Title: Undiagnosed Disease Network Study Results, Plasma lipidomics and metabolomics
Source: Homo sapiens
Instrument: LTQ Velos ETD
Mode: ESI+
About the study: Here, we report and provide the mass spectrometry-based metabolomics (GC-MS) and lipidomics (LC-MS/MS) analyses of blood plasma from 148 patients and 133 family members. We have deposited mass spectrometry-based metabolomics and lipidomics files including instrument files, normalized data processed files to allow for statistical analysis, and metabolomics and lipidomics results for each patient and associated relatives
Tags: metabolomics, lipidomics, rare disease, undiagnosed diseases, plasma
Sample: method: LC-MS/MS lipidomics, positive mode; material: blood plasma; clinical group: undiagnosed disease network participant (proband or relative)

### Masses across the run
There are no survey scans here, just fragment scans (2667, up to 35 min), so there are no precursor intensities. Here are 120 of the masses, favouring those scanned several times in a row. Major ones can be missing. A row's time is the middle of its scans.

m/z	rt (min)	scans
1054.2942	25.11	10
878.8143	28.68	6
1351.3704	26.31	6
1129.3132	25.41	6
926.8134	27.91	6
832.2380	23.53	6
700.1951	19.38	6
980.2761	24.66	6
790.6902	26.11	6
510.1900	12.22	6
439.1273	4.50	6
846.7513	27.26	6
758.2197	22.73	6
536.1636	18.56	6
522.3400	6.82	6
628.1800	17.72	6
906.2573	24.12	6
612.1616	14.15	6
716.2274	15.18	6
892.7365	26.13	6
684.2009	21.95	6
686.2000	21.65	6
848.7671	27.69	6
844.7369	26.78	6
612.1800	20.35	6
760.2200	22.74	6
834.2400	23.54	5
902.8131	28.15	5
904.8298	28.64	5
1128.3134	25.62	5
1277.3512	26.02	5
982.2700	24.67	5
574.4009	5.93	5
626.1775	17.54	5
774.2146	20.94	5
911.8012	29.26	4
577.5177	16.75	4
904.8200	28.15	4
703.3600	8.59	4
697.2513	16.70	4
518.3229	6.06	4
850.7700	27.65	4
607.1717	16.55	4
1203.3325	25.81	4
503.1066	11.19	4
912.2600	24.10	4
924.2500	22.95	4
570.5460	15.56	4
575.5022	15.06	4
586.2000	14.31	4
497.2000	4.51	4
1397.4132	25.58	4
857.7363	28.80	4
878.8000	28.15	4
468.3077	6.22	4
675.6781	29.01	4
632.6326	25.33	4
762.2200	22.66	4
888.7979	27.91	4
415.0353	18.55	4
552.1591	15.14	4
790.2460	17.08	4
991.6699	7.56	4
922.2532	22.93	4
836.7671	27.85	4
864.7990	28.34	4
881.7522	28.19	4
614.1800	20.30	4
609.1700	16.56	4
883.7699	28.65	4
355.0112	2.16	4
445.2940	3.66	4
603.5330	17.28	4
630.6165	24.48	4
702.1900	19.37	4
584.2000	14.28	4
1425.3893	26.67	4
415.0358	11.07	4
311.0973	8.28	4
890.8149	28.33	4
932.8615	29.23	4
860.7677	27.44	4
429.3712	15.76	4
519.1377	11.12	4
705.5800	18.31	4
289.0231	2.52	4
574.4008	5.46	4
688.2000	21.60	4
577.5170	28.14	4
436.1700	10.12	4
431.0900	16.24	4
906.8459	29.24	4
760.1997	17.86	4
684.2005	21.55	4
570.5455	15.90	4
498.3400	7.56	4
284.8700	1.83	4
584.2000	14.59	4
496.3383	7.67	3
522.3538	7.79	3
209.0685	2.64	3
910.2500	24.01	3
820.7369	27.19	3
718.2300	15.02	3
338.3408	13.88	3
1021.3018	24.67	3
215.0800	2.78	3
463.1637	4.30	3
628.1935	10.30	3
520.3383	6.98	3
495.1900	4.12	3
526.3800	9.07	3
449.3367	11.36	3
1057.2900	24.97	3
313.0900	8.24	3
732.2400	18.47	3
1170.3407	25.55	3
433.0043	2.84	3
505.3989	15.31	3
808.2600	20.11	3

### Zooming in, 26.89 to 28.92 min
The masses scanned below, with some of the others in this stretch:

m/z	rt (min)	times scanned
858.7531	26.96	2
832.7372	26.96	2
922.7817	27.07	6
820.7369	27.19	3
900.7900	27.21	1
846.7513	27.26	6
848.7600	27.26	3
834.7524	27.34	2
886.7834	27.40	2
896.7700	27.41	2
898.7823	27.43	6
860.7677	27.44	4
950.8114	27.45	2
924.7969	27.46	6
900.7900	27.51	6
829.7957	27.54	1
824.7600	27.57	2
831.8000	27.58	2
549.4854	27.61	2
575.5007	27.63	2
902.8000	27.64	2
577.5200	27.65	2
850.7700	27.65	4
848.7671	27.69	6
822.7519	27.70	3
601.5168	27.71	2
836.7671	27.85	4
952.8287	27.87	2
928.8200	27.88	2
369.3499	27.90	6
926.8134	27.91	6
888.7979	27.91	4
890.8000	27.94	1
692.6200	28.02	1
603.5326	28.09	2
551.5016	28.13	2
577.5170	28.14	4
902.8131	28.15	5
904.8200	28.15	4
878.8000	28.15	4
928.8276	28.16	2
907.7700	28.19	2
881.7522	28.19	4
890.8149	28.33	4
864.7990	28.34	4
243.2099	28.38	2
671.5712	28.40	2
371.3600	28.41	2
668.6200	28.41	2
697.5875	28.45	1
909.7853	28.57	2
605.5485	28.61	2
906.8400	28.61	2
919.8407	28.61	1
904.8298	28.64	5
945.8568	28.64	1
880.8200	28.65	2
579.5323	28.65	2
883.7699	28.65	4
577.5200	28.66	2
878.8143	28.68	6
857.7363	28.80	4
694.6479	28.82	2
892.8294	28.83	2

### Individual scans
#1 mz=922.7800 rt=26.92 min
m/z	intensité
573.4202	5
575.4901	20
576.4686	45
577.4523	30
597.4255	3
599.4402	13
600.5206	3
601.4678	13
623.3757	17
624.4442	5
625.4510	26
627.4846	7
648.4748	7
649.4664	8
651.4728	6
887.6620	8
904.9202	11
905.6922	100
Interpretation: Composition C59H104NO6+; not identified further. This scan alone may not settle the call. Much of the strong signal is not assigned to this ion.

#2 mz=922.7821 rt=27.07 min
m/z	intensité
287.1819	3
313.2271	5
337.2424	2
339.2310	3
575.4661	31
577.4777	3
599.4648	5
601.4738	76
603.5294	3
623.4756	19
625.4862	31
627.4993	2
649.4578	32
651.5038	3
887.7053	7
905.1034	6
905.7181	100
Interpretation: Ion formula probably C59H104NO6+. Much of the strong signal is not assigned to this ion.

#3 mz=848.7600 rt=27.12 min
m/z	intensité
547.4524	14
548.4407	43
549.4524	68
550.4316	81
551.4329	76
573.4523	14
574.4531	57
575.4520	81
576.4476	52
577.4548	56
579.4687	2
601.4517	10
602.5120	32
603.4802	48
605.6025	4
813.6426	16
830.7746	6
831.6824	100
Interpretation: Composition C53H100NO6+; not identified further. The selected precursor is its M+2 isotope peak.

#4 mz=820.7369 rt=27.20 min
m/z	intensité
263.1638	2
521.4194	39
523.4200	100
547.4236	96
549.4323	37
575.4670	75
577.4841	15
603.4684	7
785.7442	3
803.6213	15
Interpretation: Ion formula probably C51H98NO6+. Much of the strong signal is not assigned to this ion.

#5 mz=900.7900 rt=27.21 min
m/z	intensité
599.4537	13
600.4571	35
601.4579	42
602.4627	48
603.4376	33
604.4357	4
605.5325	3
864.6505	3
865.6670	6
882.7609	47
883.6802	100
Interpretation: Ion formula probably C57H104NO6+. The selected precursor is its M+2 isotope peak.

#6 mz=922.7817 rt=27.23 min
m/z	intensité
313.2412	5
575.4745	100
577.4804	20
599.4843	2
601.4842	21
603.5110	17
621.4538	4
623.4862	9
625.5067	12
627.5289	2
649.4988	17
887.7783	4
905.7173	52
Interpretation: Ion formula probably C59H104NO6+.

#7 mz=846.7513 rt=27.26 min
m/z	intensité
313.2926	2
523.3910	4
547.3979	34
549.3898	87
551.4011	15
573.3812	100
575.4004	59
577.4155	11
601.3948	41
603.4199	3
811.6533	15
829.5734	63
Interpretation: Ion formula probably C53H100NO6+. Much of the strong signal is not assigned to this ion.

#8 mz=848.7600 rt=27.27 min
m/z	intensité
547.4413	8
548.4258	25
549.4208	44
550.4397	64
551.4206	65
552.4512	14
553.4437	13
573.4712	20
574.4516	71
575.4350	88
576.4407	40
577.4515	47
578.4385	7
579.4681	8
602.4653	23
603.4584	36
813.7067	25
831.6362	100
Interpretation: Ion formula probably C53H100NO6+. The selected precursor is its M+2 isotope peak.

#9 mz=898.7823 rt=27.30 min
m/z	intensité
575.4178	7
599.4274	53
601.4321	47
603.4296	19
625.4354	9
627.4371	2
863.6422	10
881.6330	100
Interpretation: Ion formula probably C57H104NO6+. Much of the strong signal is not assigned to this ion.

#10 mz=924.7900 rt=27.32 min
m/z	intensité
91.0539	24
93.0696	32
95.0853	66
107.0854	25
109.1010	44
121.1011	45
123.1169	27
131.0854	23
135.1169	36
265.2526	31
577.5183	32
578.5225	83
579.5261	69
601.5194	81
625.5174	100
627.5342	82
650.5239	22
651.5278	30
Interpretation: Ion formula probably C59H104NO6+.

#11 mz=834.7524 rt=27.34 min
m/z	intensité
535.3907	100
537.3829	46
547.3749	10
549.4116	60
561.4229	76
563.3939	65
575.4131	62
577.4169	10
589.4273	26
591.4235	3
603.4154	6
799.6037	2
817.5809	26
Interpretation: Ion formula probably C52H100NO6+. Much of the strong signal is not assigned to this ion.

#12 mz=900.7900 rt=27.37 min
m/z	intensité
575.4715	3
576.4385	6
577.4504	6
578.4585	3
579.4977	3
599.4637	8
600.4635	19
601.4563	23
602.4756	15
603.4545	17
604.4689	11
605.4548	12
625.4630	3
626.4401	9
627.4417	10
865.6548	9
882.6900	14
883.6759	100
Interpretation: Ion formula probably C57H104NO6+. The selected precursor is its M+2 isotope peak.

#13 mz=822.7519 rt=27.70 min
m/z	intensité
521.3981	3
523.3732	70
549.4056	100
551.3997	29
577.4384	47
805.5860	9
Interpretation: Ion formula probably C51H100NO6+. Much of the strong signal is not assigned to this ion.

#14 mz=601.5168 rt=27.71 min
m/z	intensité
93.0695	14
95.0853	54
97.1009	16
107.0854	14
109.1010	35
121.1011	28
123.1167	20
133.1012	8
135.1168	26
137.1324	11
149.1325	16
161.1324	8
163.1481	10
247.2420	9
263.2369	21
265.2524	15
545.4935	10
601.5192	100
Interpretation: Ion formula probably C39H69O4+. Estimated probability 0.85.
Fragment ions: 601.5192: C39H69O4+ (precursor); 545.4935: C36H65O3+ (C3H4O lost); 265.2524: C18H33O+; 263.2369: C18H31O+; 247.2420: C18H31+; 163.1481: C12H19+; 161.1324: C12H17+; 149.1325: C11H17+; 137.1324: C10H17+; 135.1168: C10H15+; 133.1012: C10H13+; 123.1167: C9H15+; 121.1011: C9H13+; 109.1010: C8H13+; 107.0854: C8H11+; 97.1009: C7H13+; 95.0853: C7H11+; 93.0695: C7H9+

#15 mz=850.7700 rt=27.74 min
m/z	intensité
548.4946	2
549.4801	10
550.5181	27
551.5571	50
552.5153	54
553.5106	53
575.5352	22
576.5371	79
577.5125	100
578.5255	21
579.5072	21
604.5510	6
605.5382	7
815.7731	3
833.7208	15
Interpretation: Ion formula probably C53H102NO6+. The selected precursor is its M+2 isotope peak.

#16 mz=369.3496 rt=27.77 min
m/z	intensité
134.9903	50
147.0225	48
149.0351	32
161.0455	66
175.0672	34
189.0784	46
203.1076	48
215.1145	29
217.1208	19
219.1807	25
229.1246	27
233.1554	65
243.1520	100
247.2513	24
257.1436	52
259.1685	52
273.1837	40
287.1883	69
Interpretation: Composition C27H45+; not identified further. This scan alone may not settle the call. Much of the strong signal is not assigned to this ion.

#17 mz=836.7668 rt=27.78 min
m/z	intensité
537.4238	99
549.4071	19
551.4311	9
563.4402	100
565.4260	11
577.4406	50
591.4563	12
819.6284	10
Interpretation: Composition C52H102NO6+; not identified further. This scan alone may not settle the call. Much of the strong signal is not assigned to this ion.

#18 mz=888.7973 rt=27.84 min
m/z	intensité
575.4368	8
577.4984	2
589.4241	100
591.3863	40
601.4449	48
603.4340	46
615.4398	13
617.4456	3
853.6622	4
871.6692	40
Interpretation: Composition C56H106NO6+; not identified further. This scan alone may not settle the call. Much of the strong signal is not assigned to this ion.

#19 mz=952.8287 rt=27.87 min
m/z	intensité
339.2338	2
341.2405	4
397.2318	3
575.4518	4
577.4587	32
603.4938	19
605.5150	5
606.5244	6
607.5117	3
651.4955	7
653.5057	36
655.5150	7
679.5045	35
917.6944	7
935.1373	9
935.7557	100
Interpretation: Ion formula probably C61H110NO6+. Much of the strong signal is not assigned to this ion.

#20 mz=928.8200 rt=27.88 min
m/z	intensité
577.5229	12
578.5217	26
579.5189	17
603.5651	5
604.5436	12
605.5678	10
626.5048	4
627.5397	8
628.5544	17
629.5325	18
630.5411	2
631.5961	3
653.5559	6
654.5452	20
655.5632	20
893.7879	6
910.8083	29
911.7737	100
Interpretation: Composition C59H108NO6+; not identified further. The selected precursor is its M+2 isotope peak.

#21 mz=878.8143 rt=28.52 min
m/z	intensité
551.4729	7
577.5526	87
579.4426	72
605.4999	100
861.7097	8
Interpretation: Ion formula probably C55H108NO6+. Much of the strong signal is not assigned to this ion.

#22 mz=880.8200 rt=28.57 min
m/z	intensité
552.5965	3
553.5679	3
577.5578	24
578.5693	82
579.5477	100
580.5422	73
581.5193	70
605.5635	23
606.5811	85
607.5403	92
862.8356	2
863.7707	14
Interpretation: Ion formula probably C55H108NO6+. The selected precursor is its M+2 isotope peak.

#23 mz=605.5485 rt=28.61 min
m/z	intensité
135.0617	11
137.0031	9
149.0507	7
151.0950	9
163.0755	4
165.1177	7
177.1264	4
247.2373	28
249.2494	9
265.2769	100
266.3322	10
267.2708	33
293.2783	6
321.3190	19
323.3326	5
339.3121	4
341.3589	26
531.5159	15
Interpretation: Ion formula probably C39H73O4+.

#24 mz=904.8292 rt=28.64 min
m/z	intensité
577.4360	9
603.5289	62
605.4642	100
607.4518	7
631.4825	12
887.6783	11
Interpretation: Ion formula probably C57H110NO6+. Much of the strong signal is not assigned to this ion.

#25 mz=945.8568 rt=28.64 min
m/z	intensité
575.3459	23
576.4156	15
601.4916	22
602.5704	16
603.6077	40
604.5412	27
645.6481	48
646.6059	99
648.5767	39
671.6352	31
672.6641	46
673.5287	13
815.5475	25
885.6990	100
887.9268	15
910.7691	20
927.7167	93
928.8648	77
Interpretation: Ion formula probably C59H113N2O6+. Another ion of the same compound would help confirm this.

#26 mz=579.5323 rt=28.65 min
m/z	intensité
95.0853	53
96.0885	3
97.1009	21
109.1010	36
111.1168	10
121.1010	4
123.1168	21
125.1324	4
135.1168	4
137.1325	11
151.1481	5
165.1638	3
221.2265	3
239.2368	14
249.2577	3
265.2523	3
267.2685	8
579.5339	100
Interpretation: Ion formula probably C37H71O4+.
Fragment ions: 579.5339: C37H71O4+ (precursor); 267.2685: C18H35O+; 265.2523: C18H33O+; 249.2577: C18H33+; 239.2368: C16H31O+; 221.2265: C16H29+; 165.1638: C12H21+; 151.1481: C11H19+; 137.1325: C10H17+; 135.1168: C10H15+; 125.1324: C9H17+; 123.1168: C9H15+; 121.1010: C9H13+; 111.1168: C8H15+; 109.1010: C8H13+; 97.1009: C7H13+; 95.0853: C7H11+

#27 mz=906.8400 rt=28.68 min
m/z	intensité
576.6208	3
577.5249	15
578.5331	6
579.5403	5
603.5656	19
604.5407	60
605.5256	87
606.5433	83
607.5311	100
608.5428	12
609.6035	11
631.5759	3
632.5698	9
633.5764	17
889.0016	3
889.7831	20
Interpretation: Ion formula probably C57H110NO6+. The selected precursor is its M+2 isotope peak. Estimated probability 0.58.

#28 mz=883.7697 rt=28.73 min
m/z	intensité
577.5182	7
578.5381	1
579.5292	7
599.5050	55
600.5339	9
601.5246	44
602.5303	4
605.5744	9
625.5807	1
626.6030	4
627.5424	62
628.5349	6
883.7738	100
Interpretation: Composition C55H104NaO6+; not identified further. This scan alone may not settle the call.

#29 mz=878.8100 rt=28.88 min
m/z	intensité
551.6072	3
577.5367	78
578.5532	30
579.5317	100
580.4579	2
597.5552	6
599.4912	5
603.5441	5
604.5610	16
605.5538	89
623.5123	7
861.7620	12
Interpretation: Composition C55H108NO6+; not identified further. This scan alone may not settle the call.

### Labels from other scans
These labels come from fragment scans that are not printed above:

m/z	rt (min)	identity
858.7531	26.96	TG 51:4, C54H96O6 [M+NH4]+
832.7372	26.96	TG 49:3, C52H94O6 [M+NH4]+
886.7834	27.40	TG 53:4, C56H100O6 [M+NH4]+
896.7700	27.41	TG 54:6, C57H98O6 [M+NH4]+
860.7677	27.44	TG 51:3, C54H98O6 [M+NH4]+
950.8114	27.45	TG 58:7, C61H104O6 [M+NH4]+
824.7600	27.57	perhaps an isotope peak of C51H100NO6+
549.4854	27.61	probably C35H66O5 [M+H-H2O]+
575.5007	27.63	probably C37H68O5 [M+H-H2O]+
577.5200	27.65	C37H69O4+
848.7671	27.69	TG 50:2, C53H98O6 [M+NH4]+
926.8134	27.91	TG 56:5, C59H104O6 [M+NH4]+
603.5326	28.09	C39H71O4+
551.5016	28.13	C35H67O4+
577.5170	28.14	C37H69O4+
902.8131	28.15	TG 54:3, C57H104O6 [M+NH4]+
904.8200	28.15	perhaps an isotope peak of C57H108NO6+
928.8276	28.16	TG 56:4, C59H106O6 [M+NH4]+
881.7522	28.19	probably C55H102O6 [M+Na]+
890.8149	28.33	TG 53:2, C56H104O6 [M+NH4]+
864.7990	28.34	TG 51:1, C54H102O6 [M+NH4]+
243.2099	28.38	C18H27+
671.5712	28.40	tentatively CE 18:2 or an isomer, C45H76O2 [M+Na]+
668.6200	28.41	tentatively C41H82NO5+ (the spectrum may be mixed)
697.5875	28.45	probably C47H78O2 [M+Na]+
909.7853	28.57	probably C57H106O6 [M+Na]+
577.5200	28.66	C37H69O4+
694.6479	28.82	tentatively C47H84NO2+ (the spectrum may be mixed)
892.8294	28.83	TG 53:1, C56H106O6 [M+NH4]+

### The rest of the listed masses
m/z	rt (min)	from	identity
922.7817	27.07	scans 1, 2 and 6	probably C59H104NO6+ (the spectrum may be mixed)
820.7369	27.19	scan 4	tentatively C51H98NO6+ (the spectrum may be mixed)
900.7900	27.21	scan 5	perhaps an isotope peak of C57H104NO6+
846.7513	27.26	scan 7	tentatively C53H100NO6+ (the spectrum may be mixed)
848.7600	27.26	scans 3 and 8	perhaps an isotope peak of C53H100NO6+
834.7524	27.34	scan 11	tentatively C52H100NO6+ (the spectrum may be mixed)
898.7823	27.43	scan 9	tentatively C57H104NO6+ (the spectrum may be mixed)
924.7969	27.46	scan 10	perhaps an isotope peak of C59H104NO6+
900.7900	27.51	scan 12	perhaps an isotope peak of C57H104NO6+
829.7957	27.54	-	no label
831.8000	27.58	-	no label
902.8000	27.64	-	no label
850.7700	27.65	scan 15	perhaps an isotope peak of C53H102NO6+
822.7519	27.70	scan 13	tentatively C51H100NO6+ (the spectrum may be mixed)
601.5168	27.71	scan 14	tentatively C39H69O4+
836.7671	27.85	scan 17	probably C52H102NO6+ (the spectrum may be mixed)
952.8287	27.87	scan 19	tentatively C61H110NO6+ (the spectrum may be mixed)
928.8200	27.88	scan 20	perhaps an isotope peak of C59H108NO6+
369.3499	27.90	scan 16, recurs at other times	probably C27H45+ (the spectrum may be mixed) (perhaps background, or a peak's tail)
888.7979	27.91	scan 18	probably C56H106NO6+ (the spectrum may be mixed)
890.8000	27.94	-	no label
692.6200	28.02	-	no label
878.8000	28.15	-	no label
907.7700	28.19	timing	probably [M+Na]+ of the molecule that gives 902.8131 (TG 54:3)
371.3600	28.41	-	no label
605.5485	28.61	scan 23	tentatively C39H73O4+
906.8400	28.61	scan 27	perhaps an isotope peak of C57H110NO6+
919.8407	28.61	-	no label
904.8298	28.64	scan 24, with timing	probably [M+NH4]+ of the molecule that gives 909.7853 (C57H106O6)
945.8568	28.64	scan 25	tentatively C59H113N2O6+
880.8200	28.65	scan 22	perhaps an isotope peak of C55H108NO6+
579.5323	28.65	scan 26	tentatively C37H71O4+
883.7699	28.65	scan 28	probably C55H104NaO6+
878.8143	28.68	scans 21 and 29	tentatively C55H108NO6+ (the spectrum may be mixed)
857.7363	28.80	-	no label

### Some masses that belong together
- At 28.15 min, 2 masses probably come from one molecule, TG 54:3 (C57H104O6): 902.8131 [M+NH4]+ and 907.7700 [M+Na]+.
- At 28.57 min, 2 masses probably come from one molecule, C57H106O6: 909.7853 [M+Na]+ and 904.8298 [M+NH4]+.